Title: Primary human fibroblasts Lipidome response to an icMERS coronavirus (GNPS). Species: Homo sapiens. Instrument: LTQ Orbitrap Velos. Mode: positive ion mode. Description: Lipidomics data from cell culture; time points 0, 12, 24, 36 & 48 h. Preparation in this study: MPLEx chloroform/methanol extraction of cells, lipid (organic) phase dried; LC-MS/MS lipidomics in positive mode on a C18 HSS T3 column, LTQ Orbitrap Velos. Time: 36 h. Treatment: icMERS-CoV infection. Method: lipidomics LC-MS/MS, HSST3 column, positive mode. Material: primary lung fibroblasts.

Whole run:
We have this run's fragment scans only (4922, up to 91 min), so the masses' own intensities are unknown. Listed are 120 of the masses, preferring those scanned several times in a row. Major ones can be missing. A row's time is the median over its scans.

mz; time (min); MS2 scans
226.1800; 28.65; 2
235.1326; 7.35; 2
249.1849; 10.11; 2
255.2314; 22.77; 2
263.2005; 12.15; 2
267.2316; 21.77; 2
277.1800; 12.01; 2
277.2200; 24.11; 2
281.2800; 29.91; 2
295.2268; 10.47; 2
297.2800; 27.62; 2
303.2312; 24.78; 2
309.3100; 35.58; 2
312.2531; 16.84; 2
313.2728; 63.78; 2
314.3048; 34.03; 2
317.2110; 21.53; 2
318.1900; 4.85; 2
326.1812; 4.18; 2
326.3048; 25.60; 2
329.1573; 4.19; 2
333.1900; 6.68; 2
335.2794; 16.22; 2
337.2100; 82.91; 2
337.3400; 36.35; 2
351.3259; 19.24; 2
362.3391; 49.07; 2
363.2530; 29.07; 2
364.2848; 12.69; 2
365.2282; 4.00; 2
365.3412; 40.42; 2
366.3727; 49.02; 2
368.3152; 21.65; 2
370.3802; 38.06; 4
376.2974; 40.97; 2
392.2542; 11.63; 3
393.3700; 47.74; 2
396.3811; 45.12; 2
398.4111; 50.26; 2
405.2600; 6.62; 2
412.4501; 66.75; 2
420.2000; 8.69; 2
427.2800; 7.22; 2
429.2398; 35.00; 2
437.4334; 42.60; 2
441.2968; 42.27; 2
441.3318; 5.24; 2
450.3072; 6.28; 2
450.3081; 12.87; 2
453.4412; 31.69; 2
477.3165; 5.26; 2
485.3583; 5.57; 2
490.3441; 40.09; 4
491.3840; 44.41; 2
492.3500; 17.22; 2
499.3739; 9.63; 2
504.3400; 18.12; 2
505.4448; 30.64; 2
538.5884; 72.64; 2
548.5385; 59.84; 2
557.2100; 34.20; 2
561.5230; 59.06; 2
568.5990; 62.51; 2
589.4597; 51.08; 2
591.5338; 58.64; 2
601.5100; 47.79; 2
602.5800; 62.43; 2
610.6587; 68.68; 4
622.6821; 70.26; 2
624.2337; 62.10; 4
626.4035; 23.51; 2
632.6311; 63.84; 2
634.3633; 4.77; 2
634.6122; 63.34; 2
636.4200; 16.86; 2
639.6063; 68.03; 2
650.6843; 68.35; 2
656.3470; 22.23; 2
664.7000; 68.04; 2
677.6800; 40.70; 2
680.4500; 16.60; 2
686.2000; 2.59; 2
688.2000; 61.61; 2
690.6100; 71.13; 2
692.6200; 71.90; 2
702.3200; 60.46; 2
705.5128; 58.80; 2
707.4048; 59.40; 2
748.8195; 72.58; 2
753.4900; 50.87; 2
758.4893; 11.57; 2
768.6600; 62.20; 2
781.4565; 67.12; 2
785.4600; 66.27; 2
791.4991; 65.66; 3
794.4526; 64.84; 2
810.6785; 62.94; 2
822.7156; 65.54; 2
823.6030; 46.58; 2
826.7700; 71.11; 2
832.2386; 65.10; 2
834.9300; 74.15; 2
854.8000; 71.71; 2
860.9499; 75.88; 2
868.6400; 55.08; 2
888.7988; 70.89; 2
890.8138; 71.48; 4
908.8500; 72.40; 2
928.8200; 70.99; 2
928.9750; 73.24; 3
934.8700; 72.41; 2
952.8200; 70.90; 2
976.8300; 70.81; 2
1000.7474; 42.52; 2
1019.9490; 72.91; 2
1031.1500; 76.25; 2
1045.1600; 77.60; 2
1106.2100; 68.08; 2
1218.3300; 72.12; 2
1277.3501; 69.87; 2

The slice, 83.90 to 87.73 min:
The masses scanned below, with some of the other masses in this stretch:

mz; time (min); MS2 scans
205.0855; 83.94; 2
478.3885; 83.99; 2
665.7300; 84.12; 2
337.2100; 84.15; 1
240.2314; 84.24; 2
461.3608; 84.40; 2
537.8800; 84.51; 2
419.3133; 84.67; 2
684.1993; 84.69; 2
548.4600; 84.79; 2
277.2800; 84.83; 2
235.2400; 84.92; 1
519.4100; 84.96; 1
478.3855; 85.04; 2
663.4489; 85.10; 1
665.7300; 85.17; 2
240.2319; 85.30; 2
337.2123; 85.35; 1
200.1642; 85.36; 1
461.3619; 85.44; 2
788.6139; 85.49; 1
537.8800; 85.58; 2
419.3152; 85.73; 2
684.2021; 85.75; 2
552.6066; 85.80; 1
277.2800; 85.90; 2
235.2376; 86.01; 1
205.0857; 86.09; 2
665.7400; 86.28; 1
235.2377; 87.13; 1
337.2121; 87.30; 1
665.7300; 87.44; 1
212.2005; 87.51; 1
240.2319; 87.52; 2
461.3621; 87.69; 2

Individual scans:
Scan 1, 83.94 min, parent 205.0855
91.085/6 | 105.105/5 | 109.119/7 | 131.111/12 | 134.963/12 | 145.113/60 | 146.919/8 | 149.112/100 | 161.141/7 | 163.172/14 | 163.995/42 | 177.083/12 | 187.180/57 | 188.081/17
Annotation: Tentative composition C12H13O3+. A better scan would help confirm this. Much of the strong signal is not assigned to this ion.

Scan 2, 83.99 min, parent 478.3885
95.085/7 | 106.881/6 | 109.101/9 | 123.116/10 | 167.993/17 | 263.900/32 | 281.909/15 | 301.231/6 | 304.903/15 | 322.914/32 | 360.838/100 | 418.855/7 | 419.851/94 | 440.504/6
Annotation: Tentative composition C29H52NO4+. A better scan would help confirm this. Much of the strong signal is not assigned to this ion.

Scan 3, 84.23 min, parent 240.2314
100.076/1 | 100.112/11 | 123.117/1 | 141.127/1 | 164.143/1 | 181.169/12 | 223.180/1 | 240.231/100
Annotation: Tentative composition C15H30NO+.
Peak formulas, by exact mass:
- 100.076 C5H10NO+
- 100.112 C6H14N+
- 123.117 C9H15+
- 141.127 C9H17O+ loss of C6H13N
- 240.231 precursor

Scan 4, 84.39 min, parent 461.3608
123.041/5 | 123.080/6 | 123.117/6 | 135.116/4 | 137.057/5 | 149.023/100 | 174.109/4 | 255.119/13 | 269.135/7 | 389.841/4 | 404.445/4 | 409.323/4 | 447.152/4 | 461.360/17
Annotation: Likely formula C29H48O4 ([M+H]+, ion C29H49O4+). A better scan would help confirm this.
Peak formulas, by exact mass:
- 123.080 C8H11O+
- 123.117 C9H15+
- 135.116 C10H15+
- 149.023 C8H5O3+
- 461.360 precursor
Ranked candidates for C29H48O4 [M+H]+:
- 1-O-decyl 2-O-undecyl benzene-1,2-dicarboxylate, CCCCCCCCCCCOC(=O)c1ccccc1C(=O)OCCCCCCCCCC (0.22)
- CCCCCCCCCCCCCCOC(=O)c1ccccc1C(=O)OC(C(C)C)C(C)C (0.04)
- 2-O-heptan-2-yl 1-O-tetradecyl benzene-1,2-dicarboxylate, CCCCCCCCCCCCCCOC(=O)c1ccccc1C(=O)OC(C)CCCCC (0.03)
- 1-O-decyl 2-O-(9-methyldecyl) benzene-1,2-dicarboxylate, CCCCCCCCCCOC(=O)c1ccccc1C(=O)OCCCCCCCCC(C)C (0.03)
- other (0.68)

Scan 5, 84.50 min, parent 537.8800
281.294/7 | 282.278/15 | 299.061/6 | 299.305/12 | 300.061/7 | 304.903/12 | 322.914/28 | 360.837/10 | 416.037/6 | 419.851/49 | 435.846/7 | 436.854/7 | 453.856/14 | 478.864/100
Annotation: Likely inorganic or metal-containing ion.

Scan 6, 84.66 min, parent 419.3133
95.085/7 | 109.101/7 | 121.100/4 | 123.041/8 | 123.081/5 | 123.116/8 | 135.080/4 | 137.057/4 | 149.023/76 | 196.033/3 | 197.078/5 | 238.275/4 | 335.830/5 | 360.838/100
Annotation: Likely formula C26H42O4 ([M+H]+, ion C26H43O4+).

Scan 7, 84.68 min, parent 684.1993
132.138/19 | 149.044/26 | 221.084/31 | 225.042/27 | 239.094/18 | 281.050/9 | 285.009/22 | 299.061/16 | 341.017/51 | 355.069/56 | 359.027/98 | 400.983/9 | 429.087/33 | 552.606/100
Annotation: Likely siloxane background ion.

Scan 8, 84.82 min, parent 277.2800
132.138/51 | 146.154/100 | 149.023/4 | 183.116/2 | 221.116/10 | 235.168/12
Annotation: No confident formula. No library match.

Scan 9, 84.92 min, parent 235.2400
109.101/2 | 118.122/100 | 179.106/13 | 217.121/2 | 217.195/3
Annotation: Composition C12H31N2O2+; not identified further.
Peak formulas, by exact mass:
- 118.122 C6H16NO+

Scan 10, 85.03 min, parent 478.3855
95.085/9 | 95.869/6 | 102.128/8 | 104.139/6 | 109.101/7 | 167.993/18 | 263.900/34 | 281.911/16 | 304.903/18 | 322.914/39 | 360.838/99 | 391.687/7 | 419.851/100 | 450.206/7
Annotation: Tentative composition C29H52NO4+. A better scan would help confirm this. Much of the strong signal is not assigned to this ion.

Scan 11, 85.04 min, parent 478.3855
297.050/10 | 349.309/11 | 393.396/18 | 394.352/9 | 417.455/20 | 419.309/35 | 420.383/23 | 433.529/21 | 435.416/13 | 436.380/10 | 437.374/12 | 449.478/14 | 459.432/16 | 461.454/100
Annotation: Tentative composition C29H52NO4+. A better scan would help confirm this.

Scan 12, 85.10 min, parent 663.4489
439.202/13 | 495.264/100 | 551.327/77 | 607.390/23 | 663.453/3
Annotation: [M+H]+ of C42H63O4P; best candidate, uncertain: Tris(2,4-di-tert-butylphenyl)phosphate, CC(C)(C)c1ccc(OP(=O)(Oc2ccc(C(C)(C)C)cc2C(C)(C)C)Oc2ccc(C(C)(C)C)cc2C(C)(C)C)c(C(C)(C)C)c1. A better scan would help confirm this.
Peak formulas, by exact mass:
- 439.202 C26H32O4P+
- 495.264 C30H40O4P+
- 551.327 C34H48O4P+
- 607.390 C38H56O4P+ loss of C4H8
- 663.453 precursor
Ranked candidates for C42H63O4P [M+H]+:
- Tris(2,4-di-tert-butylphenyl)phosphate, CC(C)(C)c1ccc(OP(=O)(Oc2ccc(C(C)(C)C)cc2C(C)(C)C)Oc2ccc(C(C)(C)C)cc2C(C)(C)C)c(C(C)(C)C)c1 (0.68)
- tris(3,5-ditert-butylphenyl) phosphate, CC(C)(C)c1cc(OP(=O)(Oc2cc(C(C)(C)C)cc(C(C)(C)C)c2)Oc2cc(C(C)(C)C)cc(C(C)(C)C)c2)cc(C(C)(C)C)c1 (0.04)
- other (0.28)

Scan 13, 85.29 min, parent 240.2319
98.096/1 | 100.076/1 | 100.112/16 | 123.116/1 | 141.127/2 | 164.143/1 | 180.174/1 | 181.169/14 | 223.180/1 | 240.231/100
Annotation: Tentative composition C15H30NO+.
Peak formulas, by exact mass:
- 100.076 C5H10NO+
- 100.112 C6H14N+
- 123.116 C9H15+
- 141.127 C9H17O+ loss of C6H13N
- 240.231 precursor

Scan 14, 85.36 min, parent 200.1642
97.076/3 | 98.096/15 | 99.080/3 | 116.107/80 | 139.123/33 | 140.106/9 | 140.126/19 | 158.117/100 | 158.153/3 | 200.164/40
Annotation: Likely formula C11H21NO2 ([M+H]+, ion C11H22NO2+).
Peak formulas, by exact mass:
- 98.096 C6H12N+
- 116.107 C6H14NO+ loss of C5H8O
- 140.106 C8H14NO+ loss of C3H8O
- 158.117 C8H16NO2+ loss of C3H6
- 200.164 precursor

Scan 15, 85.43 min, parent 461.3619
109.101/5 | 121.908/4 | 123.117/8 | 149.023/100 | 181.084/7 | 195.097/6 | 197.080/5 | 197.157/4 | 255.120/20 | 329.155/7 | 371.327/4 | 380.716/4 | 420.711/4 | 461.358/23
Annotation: Likely formula C29H48O4 ([M+H]+, ion C29H49O4+). A better scan would help confirm this.
Peak formulas, by exact mass:
- 109.101 C8H13+
- 123.117 C9H15+
- 149.023 C8H5O3+
- 197.080 C10H13O4+
- 461.358 precursor
Ranked candidates for C29H48O4 [M+H]+:
- 1-O-decyl 2-O-undecyl benzene-1,2-dicarboxylate, CCCCCCCCCCCOC(=O)c1ccccc1C(=O)OCCCCCCCCCC (0.22)
- CCCCCCCCCCCCCCOC(=O)c1ccccc1C(=O)OC(C(C)C)C(C)C (0.04)
- 2-O-heptan-2-yl 1-O-tetradecyl benzene-1,2-dicarboxylate, CCCCCCCCCCCCCCOC(=O)c1ccccc1C(=O)OC(C)CCCCC (0.03)
- 1-O-decyl 2-O-(9-methyldecyl) benzene-1,2-dicarboxylate, CCCCCCCCCCOC(=O)c1ccccc1C(=O)OCCCCCCCCC(C)C (0.03)
- other (0.68)

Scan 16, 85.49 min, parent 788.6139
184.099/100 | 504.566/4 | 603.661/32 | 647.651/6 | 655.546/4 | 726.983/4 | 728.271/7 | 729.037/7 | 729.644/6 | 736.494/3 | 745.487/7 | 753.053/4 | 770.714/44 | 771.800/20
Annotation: Tentative composition C44H87NO8P+.

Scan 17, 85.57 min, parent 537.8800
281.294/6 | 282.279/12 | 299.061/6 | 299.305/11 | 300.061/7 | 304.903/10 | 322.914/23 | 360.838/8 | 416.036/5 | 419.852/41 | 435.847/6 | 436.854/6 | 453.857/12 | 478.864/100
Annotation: Likely inorganic or metal-containing ion.

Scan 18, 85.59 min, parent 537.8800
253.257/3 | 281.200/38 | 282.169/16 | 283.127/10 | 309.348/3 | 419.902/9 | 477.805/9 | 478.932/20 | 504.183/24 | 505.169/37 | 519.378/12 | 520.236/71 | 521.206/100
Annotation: Likely inorganic or metal-containing ion. A better scan would help confirm this.

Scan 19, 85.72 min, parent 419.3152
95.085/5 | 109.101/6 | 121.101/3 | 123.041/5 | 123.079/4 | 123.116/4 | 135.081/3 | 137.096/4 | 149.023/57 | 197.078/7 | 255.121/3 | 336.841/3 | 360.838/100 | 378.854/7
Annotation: Likely formula C26H42O4 ([M+H]+, ion C26H43O4+). Much of the strong signal is not assigned to this ion.

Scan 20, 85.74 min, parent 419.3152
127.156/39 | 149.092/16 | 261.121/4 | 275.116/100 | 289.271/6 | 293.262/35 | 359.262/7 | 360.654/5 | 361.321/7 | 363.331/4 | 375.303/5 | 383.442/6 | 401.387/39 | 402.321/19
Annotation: Tentative composition C26H43O4+. A better scan would help confirm this. Much of the strong signal is not assigned to this ion.

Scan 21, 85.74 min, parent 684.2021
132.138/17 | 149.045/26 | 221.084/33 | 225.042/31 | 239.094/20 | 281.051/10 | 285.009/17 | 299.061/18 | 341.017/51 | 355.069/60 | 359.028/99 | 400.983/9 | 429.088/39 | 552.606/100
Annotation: Likely siloxane background ion.

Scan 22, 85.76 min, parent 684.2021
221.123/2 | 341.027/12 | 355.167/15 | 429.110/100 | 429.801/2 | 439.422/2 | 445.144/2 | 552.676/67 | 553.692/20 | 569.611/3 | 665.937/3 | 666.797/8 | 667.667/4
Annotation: Likely siloxane background ion. A better scan would help confirm this.

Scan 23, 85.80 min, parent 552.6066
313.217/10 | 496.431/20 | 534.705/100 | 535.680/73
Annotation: Tentative composition C37H78NO+.

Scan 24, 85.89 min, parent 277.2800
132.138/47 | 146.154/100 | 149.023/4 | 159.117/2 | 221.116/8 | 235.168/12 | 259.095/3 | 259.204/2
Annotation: No confident formula. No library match.

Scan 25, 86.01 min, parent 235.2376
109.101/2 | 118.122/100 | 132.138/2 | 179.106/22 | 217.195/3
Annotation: Composition C12H31N2O2+; not identified further.
Peak formulas, by exact mass:
- 118.122 C6H16NO+

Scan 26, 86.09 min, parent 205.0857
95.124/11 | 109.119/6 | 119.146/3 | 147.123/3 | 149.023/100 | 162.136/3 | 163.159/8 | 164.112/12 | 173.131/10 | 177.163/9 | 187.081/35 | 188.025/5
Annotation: Likely formula C12H12O3 ([M+H]+, ion C12H13O3+).
Peak formulas, by exact mass:
- 149.023 C8H5O3+ loss of C4H8

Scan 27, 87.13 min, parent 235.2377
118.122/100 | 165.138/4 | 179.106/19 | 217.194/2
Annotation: Composition C12H31N2O2+; not identified further.
Peak formulas, by exact mass:
- 118.122 C6H16NO+

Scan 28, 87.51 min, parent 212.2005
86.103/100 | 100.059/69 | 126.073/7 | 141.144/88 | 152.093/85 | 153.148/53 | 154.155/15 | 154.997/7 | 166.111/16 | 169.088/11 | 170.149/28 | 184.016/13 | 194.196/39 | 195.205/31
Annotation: Tentative composition C13H26NO+. Much of the strong signal is not assigned to this ion.

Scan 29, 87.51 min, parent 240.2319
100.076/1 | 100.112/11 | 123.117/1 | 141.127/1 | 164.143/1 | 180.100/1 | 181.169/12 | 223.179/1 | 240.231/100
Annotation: Tentative composition C15H30NO+.
Peak formulas, by exact mass:
- 100.076 C5H10NO+
- 100.112 C6H14N+
- 123.117 C9H15+
- 141.127 C9H17O+ loss of C6H13N
- 240.231 precursor

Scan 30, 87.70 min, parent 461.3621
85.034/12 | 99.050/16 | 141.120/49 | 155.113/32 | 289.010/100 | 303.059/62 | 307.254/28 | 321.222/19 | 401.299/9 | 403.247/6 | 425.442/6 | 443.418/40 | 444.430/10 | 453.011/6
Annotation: Tentative composition C29H49O4+. A better scan would help confirm this. Much of the strong signal is not assigned to this ion.

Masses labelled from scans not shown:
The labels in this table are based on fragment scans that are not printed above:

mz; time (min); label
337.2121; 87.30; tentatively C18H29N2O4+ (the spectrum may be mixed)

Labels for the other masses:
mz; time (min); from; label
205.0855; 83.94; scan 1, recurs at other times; tentatively C12H13O3+ (the spectrum may be mixed) (perhaps background, or a peak's tail)
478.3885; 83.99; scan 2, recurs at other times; tentatively C29H52NO4+ (the spectrum may be mixed) (perhaps background, or a peak's tail)
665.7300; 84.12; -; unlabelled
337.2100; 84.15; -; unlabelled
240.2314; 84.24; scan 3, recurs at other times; tentatively C15H30NO+ (perhaps background, or a peak's tail)
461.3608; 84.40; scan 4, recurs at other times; probably C29H48O4 [M+H]+ (perhaps background, or a peak's tail)
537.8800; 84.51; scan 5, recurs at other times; probably an inorganic or metal-containing ion (perhaps background, or a peak's tail)
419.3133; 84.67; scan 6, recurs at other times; probably C26H42O4 [M+H]+ (perhaps background, or a peak's tail)
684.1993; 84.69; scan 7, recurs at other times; probably a siloxane background ion (perhaps background, or a peak's tail)
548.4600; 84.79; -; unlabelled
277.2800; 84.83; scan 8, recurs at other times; unlabelled (perhaps background, or a peak's tail)
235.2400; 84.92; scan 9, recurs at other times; C12H31N2O2+ (perhaps background, or a peak's tail)
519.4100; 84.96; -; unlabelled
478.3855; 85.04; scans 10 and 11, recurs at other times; tentatively C29H52NO4+ (the spectrum may be mixed) (perhaps background, or a peak's tail)
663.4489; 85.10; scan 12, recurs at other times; tentatively Tris(2,4-di-tert-butylphenyl)phosphate, C42H63O4P [M+H]+, usually a lab contaminant (perhaps background, or a peak's tail)
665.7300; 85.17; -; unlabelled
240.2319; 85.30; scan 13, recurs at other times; tentatively C15H30NO+ (perhaps background, or a peak's tail)
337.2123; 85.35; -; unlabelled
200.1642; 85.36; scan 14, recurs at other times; probably C11H21NO2 [M+H]+ (perhaps background, or a peak's tail)
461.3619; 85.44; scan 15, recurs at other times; probably C29H48O4 [M+H]+ (perhaps background, or a peak's tail)
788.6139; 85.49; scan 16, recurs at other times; tentatively C44H87NO8P+ (perhaps background, or a peak's tail)
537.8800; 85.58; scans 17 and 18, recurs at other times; probably an inorganic or metal-containing ion (perhaps background, or a peak's tail)
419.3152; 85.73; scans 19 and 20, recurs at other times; probably C26H42O4 [M+H]+ (the spectrum may be mixed) (perhaps background, or a peak's tail)
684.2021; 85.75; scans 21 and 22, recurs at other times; probably a siloxane background ion (perhaps background, or a peak's tail)
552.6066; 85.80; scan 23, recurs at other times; tentatively C37H78NO+ (perhaps background, or a peak's tail)
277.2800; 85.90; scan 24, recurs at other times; unlabelled (perhaps background, or a peak's tail)
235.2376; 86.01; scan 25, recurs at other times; C12H31N2O2+ (perhaps background, or a peak's tail)
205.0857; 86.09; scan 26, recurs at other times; probably C12H12O3 [M+H]+ (perhaps background, or a peak's tail)
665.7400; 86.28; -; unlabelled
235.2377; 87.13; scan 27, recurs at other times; C12H31N2O2+ (perhaps background, or a peak's tail)
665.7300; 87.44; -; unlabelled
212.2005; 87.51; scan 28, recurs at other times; tentatively C13H26NO+ (the spectrum may be mixed) (perhaps background, or a peak's tail)
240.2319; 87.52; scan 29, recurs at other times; tentatively C15H30NO+ (perhaps background, or a peak's tail)
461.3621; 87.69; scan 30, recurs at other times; tentatively C29H49O4+ (the spectrum may be mixed) (perhaps background, or a peak's tail)